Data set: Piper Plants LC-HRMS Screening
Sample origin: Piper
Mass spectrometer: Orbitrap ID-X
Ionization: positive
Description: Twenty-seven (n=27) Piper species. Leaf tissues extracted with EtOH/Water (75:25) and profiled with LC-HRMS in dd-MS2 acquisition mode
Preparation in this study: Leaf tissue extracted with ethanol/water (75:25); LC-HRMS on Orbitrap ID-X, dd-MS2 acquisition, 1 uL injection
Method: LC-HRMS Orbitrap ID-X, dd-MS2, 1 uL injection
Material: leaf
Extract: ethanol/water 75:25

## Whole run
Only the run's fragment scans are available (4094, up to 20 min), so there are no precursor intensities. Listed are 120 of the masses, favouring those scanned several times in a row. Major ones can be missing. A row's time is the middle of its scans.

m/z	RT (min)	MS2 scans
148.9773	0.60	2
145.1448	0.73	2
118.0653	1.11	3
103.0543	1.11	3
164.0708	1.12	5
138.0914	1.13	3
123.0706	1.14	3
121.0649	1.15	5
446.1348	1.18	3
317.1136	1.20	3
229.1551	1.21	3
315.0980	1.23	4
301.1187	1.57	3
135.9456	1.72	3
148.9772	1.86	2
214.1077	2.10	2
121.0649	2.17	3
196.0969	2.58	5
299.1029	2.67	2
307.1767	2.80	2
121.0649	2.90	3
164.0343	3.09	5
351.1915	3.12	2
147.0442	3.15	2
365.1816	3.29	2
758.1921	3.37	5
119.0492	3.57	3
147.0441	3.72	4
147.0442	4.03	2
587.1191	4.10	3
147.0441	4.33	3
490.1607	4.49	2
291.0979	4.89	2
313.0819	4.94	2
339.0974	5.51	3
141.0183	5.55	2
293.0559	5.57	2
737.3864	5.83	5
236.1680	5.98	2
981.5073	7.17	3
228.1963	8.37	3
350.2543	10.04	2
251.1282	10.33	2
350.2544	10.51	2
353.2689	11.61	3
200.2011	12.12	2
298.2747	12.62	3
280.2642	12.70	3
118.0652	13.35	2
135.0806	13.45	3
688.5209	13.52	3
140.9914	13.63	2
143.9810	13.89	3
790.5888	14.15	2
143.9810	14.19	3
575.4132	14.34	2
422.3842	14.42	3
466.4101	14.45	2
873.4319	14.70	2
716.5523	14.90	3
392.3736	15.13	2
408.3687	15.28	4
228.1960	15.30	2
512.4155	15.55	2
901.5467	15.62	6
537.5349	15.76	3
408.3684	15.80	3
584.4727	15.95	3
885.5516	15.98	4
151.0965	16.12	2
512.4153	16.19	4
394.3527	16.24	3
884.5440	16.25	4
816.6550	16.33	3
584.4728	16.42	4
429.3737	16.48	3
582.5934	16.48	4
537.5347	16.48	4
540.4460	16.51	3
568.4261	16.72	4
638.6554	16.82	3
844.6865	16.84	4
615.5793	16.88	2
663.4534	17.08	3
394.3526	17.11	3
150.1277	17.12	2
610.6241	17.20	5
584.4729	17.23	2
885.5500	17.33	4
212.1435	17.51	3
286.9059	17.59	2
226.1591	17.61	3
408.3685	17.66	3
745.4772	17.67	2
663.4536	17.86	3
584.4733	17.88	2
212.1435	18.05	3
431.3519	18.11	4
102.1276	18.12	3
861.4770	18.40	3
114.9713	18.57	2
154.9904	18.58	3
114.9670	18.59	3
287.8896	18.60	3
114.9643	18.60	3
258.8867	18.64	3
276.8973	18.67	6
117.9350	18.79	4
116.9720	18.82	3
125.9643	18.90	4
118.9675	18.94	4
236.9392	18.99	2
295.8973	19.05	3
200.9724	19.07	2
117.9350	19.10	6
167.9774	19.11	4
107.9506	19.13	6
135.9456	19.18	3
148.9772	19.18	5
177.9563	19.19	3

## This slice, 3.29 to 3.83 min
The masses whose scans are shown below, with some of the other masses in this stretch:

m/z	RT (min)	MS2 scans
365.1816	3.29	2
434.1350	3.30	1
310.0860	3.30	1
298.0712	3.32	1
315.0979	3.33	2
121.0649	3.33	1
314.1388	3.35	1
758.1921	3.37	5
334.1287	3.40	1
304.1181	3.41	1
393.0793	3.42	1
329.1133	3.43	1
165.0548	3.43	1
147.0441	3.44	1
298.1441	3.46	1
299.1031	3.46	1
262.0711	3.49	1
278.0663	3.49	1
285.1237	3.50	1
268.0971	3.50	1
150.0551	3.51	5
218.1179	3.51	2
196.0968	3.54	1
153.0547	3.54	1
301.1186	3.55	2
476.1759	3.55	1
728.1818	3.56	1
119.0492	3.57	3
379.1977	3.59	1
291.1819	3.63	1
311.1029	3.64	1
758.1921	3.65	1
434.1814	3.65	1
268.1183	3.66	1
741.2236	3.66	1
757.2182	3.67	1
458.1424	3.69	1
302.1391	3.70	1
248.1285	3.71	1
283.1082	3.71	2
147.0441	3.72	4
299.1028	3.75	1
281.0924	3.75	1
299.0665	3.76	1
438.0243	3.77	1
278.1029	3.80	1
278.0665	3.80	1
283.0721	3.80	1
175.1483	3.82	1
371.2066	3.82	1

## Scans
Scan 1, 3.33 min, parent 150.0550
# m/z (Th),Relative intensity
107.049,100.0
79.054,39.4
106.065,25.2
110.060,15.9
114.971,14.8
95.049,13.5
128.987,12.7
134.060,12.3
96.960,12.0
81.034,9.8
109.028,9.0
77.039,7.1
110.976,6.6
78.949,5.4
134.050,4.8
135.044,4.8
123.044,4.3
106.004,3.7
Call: Composition C8H8NO2+; not identified further. Confidence 0.98.
Fragment ions:
  m/z 123.044 C7H7O2+
  m/z 109.028 C6H5O2+
  m/z 107.049 C7H7O+
  m/z 106.065 C7H8N+
  m/z 95.049 C6H7O+
  m/z 81.034 C5H5O+
  m/z 79.054 C6H7+
  m/z 77.039 C6H5+

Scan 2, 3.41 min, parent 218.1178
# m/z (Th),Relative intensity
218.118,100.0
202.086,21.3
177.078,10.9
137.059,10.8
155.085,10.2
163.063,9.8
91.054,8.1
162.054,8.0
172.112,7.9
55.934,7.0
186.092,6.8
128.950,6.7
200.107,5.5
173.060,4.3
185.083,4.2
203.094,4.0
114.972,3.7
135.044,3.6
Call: Composition C13H16NO2+; not identified further. Confidence 0.99.
Fragment ions:
  m/z 218.118 precursor
  m/z 203.094 C12H13NO2+•
  m/z 202.086 C12H12NO2+
  m/z 200.107 C13H14NO+
  m/z 186.092 C12H12NO+
  m/z 185.083 C12H11NO+•
  m/z 177.078 C10H11NO2+•
  m/z 173.060 C11H9O2+
  m/z 172.112 C12H14N+
  m/z 163.063 C9H9NO2+•
  m/z 162.054 C9H8NO2+
  m/z 155.085 C12H11+
  m/z 137.059 C8H9O2+
  m/z 135.044 C8H7O2+
  m/z 91.054 C7H7+

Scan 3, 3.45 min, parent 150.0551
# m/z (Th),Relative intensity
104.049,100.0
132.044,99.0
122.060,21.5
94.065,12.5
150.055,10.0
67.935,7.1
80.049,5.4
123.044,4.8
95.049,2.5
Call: Composition C8H8NO2+; not identified further. Confidence 1.00.
Fragment ions:
  m/z 150.055 precursor
  m/z 132.044 C8H6NO+
  m/z 123.044 C7H7O2+
  m/z 122.060 C7H8NO+
  m/z 104.049 C7H6N+
  m/z 94.065 C6H8N+
  m/z 80.049 C5H6N+

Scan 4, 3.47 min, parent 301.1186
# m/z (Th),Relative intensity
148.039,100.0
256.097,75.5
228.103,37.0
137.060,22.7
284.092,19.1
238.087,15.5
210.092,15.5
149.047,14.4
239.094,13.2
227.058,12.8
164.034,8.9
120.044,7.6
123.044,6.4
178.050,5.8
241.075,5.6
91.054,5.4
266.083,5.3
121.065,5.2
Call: Composition C16H17N2O4+; not identified further. Confidence 0.99.
Fragment ions:
  m/z 284.092 C16H14NO4+
  m/z 256.097 C15H14NO3+
  m/z 239.094 C15H13NO2+•
  m/z 238.087 C15H12NO2+
  m/z 228.103 C14H14NO2+
  m/z 227.058 C13H9NO3+•
  m/z 210.092 C14H12NO+
  m/z 178.050 C9H8NO3+
  m/z 164.034 C8H6NO3+
  m/z 149.047 C8H7NO2+•
  m/z 148.039 C8H6NO2+
  m/z 137.060 C8H9O2+
  m/z 123.044 C7H7O2+
  m/z 121.065 C8H9O+
  m/z 120.044 C7H6NO+
  m/z 91.054 C7H7+

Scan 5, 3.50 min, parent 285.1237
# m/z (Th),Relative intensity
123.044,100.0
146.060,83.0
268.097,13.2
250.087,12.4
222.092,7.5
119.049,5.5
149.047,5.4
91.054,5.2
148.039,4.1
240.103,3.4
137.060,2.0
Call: Composition C16H17N2O3+; not identified further. Confidence 0.97.
Fragment ions:
  m/z 268.097 C16H14NO3+
  m/z 250.087 C16H12NO2+
  m/z 222.092 C15H12NO+
  m/z 148.039 C8H6NO2+
  m/z 146.060 C9H8NO+
  m/z 123.044 C7H7O2+
  m/z 119.049 C8H7O+
  m/z 91.054 C7H7+

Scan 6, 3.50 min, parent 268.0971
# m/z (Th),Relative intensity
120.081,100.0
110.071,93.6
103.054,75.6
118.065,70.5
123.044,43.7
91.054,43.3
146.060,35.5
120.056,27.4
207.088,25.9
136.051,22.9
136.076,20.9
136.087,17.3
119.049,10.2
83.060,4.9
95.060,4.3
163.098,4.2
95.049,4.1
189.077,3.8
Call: Composition C16H14NO3+; not identified further. Confidence 0.93.
Fragment ions:
  m/z 146.060 C9H8NO+
  m/z 136.076 C8H10NO+
  m/z 123.044 C7H7O2+
  m/z 120.081 C8H10N+
  m/z 119.049 C8H7O+
  m/z 118.065 C8H8N+
  m/z 103.054 C8H7+
  m/z 95.049 C6H7O+
  m/z 91.054 C7H7+

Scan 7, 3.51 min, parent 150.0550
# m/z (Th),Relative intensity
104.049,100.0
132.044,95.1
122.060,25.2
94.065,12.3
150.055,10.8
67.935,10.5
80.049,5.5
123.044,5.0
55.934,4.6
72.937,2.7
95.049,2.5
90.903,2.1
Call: Composition C8H8NO2+; not identified further. Confidence 1.00.
Fragment ions:
  m/z 150.055 precursor
  m/z 132.044 C8H6NO+
  m/z 123.044 C7H7O2+
  m/z 122.060 C7H8NO+
  m/z 104.049 C7H6N+
  m/z 94.065 C6H8N+
  m/z 80.049 C5H6N+

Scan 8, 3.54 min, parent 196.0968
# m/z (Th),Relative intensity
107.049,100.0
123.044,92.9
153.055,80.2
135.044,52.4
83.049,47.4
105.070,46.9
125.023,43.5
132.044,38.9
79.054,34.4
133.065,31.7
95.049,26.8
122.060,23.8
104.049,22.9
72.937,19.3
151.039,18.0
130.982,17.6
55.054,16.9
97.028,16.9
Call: Composition C10H14NO3+; not identified further. Confidence 1.00.
Fragment ions:
  m/z 153.055 C8H9O3+
  m/z 151.039 C8H7O3+
  m/z 135.044 C8H7O2+
  m/z 133.065 C9H9O+
  m/z 132.044 C8H6NO+
  m/z 125.023 C6H5O3+
  m/z 123.044 C7H7O2+
  m/z 122.060 C7H8NO+
  m/z 107.049 C7H7O+
  m/z 105.070 C8H9+
  m/z 104.049 C7H6N+
  m/z 97.028 C5H5O2+
  m/z 95.049 C6H7O+
  m/z 83.049 C5H7O+
  m/z 79.054 C6H7+
  m/z 55.054 C4H7+

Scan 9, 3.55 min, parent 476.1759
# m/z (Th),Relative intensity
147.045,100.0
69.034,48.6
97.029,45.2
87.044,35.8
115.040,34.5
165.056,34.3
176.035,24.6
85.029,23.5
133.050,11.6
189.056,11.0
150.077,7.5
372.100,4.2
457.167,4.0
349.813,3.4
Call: By mass alone: 97.029 C5H5O2+, 87.044 C4H7O2+, 85.029 C4H5O2+, 69.034 C4H5O+.

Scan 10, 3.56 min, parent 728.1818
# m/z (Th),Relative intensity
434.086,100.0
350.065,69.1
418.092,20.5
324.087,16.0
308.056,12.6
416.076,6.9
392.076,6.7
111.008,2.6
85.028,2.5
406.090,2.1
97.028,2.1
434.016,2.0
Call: Ranked ion formulas (unconfirmed): C34H34NO17+ 0.66. Under C34H34NO17+: fragments: 434.086 C23H16NO8+, 418.092 C23H16NO7+, 416.076 C23H14NO7+, 392.076 C21H14NO7+, 350.065 C19H12NO6+, 324.087 C18H14NO5+, 308.056 C17H10NO5+.

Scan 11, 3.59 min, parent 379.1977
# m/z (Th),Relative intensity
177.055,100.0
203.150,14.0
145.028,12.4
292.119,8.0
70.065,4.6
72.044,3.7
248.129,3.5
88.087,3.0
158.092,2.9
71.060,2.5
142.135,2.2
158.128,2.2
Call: Likely formula C18H26N4O5 ([M+H]+, ion C18H27N4O5+). Confidence 0.91.
Fragment ions:
  m/z 203.150 C8H19N4O2+
  m/z 177.055 C10H9O3+
  m/z 145.028 C9H5O2+
  m/z 70.065 C4H8N+

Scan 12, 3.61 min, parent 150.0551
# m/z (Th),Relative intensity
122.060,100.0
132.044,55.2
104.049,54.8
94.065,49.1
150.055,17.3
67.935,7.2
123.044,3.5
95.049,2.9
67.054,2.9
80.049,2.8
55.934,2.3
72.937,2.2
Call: Composition C8H8NO2+; not identified further. Confidence 1.00.
Fragment ions:
  m/z 150.055 precursor
  m/z 132.044 C8H6NO+
  m/z 122.060 C7H8NO+
  m/z 104.049 C7H6N+
  m/z 94.065 C6H8N+

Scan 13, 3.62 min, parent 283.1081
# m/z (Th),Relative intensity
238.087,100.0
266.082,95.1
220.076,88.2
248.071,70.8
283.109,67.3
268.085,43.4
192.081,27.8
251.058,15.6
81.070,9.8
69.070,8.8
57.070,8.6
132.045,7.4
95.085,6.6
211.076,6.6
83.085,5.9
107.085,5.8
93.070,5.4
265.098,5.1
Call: Likely formula C16H14N2O3 ([M+H]+, ion C16H15N2O3+). Confidence 0.96.
Fragment ions:
  m/z 283.109 precursor
  m/z 268.085 C15H12N2O3+•
  m/z 266.082 C16H12NO3+
  m/z 251.058 C15H9NO3+•
  m/z 248.071 C16H10NO2+
  m/z 238.087 C15H12NO2+
  m/z 220.076 C15H10NO+
  m/z 192.081 C14H10N+
  m/z 132.045 C8H6NO+
  m/z 107.085 C8H11+
  m/z 93.070 C7H9+
  m/z 81.070 C6H9+
  m/z 69.070 C5H9+
  m/z 57.070 C4H9+

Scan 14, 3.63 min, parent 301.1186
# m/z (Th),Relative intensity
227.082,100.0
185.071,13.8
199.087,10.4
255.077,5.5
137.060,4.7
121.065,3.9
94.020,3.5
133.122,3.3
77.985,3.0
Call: Tentative composition C16H17N2O4+. Confidence 0.69.
Fragment ions:
  m/z 255.077 C14H11N2O3+
  m/z 227.082 C13H11N2O2+
  m/z 199.087 C12H11N2O+
  m/z 185.071 C11H9N2O+
  m/z 137.060 C8H9O2+

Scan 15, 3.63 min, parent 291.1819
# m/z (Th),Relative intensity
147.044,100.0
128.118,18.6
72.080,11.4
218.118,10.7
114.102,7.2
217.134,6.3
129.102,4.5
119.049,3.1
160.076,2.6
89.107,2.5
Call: Likely formula C15H22N4O2 ([M+H]+, ion C15H23N4O2+). Confidence 0.96.
Ranked candidates for C15H22N4O2 [M+H]+:
  CNC(=N)NCCCCNC(=O)C=Cc1ccc(O)cc1 (in silico) 16%
  N=C(N)NCCCCCNC(=O)C=Cc1ccc(O)cc1 (in silico) 3%
  not listed 81%
Fragment ions:
  m/z 218.118 C13H16NO2+
  m/z 217.134 C13H17N2O+
  m/z 147.044 C9H7O2+
  m/z 129.102 C6H13N2O+
  m/z 128.118 C6H14N3+
  m/z 114.102 C5H12N3+
  m/z 72.080 C4H10N+

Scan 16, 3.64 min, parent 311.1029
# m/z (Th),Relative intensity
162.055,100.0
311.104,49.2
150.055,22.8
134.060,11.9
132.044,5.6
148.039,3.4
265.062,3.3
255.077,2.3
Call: Likely formula C17H14N2O4 ([M+H]+, ion C17H15N2O4+). Confidence 0.83.
Fragment ions:
  m/z 311.104 precursor
  m/z 162.055 C9H8NO2+
  m/z 150.055 C8H8NO2+
  m/z 134.060 C8H8NO+
  m/z 132.044 C8H6NO+

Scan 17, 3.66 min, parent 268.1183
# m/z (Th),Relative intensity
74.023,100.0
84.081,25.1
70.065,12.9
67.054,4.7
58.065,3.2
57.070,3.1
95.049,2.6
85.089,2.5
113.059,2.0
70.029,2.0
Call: Composition C13H18NO5+; not identified further. Confidence 0.94.
Fragment ions:
  m/z 84.081 C5H10N+
  m/z 74.023 C2H4NO2+
  m/z 70.065 C4H8N+
  m/z 67.054 C5H7+

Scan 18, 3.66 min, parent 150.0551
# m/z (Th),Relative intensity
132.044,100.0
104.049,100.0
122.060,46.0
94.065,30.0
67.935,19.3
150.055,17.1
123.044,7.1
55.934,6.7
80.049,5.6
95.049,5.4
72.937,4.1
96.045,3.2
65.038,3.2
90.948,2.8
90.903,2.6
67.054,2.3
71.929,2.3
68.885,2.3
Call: Composition C8H8NO2+; not identified further. May be an in-source fragment. Confidence 1.00.
Fragment ions:
  m/z 150.055 precursor
  m/z 132.044 C8H6NO+
  m/z 123.044 C7H7O2+
  m/z 122.060 C7H8NO+
  m/z 104.049 C7H6N+
  m/z 95.049 C6H7O+
  m/z 94.065 C6H8N+
  m/z 80.049 C5H6N+

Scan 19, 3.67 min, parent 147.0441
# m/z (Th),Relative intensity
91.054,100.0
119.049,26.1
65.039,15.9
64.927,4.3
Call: Composition C9H7O2+; not identified further. Confidence 1.00.
Fragment ions:
  m/z 119.049 C8H7O+
  m/z 91.054 C7H7+
  m/z 65.039 C5H5+

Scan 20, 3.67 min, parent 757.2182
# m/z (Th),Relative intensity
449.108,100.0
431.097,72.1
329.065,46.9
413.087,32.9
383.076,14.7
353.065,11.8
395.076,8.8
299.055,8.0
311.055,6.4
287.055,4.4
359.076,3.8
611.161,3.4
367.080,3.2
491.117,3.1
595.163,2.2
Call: Composition C33H41O20+; not identified further. Confidence 1.00.
Fragment ions:
  m/z 449.108 C21H21O11+
  m/z 431.097 C21H19O10+
  m/z 413.087 C21H17O9+
  m/z 395.076 C21H15O8+
  m/z 383.076 C20H15O8+
  m/z 353.065 C19H13O7+
  m/z 329.065 C17H13O7+
  m/z 311.055 C17H11O6+
  m/z 299.055 C16H11O6+
  m/z 287.055 C15H11O6+

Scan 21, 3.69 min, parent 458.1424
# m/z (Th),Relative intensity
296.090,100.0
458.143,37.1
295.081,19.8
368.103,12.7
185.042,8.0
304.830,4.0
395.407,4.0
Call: Likely formula C21H25NO9 ([M+Na]+, ion C21H25NNaO9+). Confidence 0.98. Class: Organooxygen compounds.
Ranked candidates for C21H25NO9 [M+Na]+:
  O=C(NCCc1ccc(O)cc1)c1cc(O)ccc1OC1OC(CO)C(O)C(O)C1O (in silico) 15%
  not listed 85%
Fragment ions:
  m/z 458.143 precursor
  m/z 296.090 C15H15NNaO4+
  m/z 295.081 C14H15O7+
  m/z 185.042 C6H10NaO5+

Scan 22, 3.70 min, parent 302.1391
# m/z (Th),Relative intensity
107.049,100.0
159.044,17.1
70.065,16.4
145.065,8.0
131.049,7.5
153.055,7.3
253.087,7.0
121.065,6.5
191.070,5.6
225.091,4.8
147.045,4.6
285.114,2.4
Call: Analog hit: Coclaurine | COc1cc2c(cc1O)C(Cc1ccc(O)cc1)NCC2 | [M+H]+ | delta +15.9949 | +O. Likely C17H19NO4, observed as [M+H]+. Probably an extra oxygen (hydroxylated or oxidized form); the site is not known. The formula is firmer than the structure.
Fragment ions:
  m/z 225.091 C15H13O2+
  m/z 191.070 C11H11O3+
  m/z 159.044 C10H7O2+
  m/z 153.055 C8H9O3+
  m/z 147.045 C9H7O2+
  m/z 145.065 C10H9O+
  m/z 131.049 C9H7O+
  m/z 121.065 C8H9O+
  m/z 107.049 C7H7O+

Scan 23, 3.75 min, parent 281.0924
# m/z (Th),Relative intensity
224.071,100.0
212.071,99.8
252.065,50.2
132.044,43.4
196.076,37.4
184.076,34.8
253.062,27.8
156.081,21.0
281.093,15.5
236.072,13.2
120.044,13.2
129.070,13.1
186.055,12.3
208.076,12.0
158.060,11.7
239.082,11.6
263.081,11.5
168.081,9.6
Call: Formula C16H12N2O3 ([M+H]+), rings plus double bonds: 12. No structure assigned.
Fragment ions:
  m/z 281.093 precursor
  m/z 263.081 C16H11N2O2+
  m/z 252.065 C15H10NO3+
  m/z 239.082 C14H11N2O2+
  m/z 224.071 C14H10NO2+
  m/z 212.071 C13H10NO2+
  m/z 208.076 C14H10NO+
  m/z 196.076 C13H10NO+
  m/z 186.055 C11H8NO2+
  m/z 184.076 C12H10NO+
  m/z 168.081 C12H10N+
  m/z 158.060 C10H8NO+
  m/z 156.081 C11H10N+
  m/z 132.044 C8H6NO+
  m/z 129.070 C10H9+
  m/z 120.044 C7H6NO+

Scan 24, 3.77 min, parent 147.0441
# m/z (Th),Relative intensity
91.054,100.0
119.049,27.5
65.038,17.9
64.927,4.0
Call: Composition C9H7O2+; not identified further. Confidence 1.00.
Fragment ions:
  m/z 119.049 C8H7O+
  m/z 91.054 C7H7+
  m/z 65.038 C5H5+

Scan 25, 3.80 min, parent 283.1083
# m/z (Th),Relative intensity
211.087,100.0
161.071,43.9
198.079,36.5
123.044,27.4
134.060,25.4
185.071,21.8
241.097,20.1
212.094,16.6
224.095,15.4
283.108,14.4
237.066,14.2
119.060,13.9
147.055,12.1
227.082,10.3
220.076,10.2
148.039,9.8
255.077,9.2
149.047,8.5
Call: Likely formula C16H14N2O3 ([M+H]+, ion C16H15N2O3+). Confidence 0.75.
Fragment ions:
  m/z 283.108 precursor
  m/z 255.077 C14H11N2O3+
  m/z 241.097 C14H13N2O2+
  m/z 237.066 C14H9N2O2+
  m/z 227.082 C13H11N2O2+
  m/z 224.095 C14H12N2O+•
  m/z 220.076 C15H10NO+
  m/z 212.094 C13H12N2O+•
  m/z 211.087 C13H11N2O+
  m/z 198.079 C12H10N2O+•
  m/z 185.071 C11H9N2O+
  m/z 161.071 C9H9N2O+
  m/z 148.039 C8H6NO2+
  m/z 147.055 C8H7N2O+
  m/z 134.060 C8H8NO+
  m/z 123.044 C7H7O2+
  m/z 119.060 C7H7N2+

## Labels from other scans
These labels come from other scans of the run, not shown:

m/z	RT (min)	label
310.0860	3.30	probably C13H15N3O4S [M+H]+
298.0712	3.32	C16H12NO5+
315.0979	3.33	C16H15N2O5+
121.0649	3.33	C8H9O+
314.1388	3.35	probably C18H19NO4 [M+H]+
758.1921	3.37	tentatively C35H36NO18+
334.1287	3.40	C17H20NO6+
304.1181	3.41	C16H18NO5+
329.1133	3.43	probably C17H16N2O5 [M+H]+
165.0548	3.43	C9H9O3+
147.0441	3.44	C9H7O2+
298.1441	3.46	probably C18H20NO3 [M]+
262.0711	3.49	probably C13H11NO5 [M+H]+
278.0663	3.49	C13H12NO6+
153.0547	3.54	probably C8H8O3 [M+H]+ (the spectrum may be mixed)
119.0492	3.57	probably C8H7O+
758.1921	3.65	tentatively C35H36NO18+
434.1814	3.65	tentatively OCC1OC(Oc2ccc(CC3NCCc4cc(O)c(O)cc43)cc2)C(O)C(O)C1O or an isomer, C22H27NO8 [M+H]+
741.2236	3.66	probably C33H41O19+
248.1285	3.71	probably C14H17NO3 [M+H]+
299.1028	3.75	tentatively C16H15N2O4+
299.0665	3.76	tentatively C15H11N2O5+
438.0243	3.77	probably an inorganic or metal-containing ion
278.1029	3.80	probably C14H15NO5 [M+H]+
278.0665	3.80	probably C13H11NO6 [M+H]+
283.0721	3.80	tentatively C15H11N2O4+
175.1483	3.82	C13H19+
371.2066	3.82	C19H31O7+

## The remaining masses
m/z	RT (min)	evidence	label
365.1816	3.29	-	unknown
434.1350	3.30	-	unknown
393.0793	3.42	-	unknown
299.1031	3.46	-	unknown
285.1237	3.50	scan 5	C16H17N2O3+
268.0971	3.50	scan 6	C16H14NO3+
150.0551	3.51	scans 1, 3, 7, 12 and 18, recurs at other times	C8H8NO2+ (perhaps background, or a peak's tail)
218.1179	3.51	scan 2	C13H16NO2+
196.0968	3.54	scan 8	C10H14NO3+
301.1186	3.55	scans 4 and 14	C16H17N2O4+
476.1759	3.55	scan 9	unknown
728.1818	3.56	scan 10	unknown
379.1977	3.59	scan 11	probably C18H26N4O5 [M+H]+
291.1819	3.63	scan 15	probably C15H22N4O2 [M+H]+
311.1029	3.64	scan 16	probably C17H14N2O4 [M+H]+
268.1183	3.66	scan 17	C13H18NO5+
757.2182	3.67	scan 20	C33H41O20+
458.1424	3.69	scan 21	probably C21H25NO9 [M+Na]+
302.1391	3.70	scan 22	probably C17H19NO4 [M+H]+
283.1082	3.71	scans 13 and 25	probably C16H14N2O3 [M+H]+
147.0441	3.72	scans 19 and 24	C9H7O2+
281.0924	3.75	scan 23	probably C16H12N2O3 [M+H]+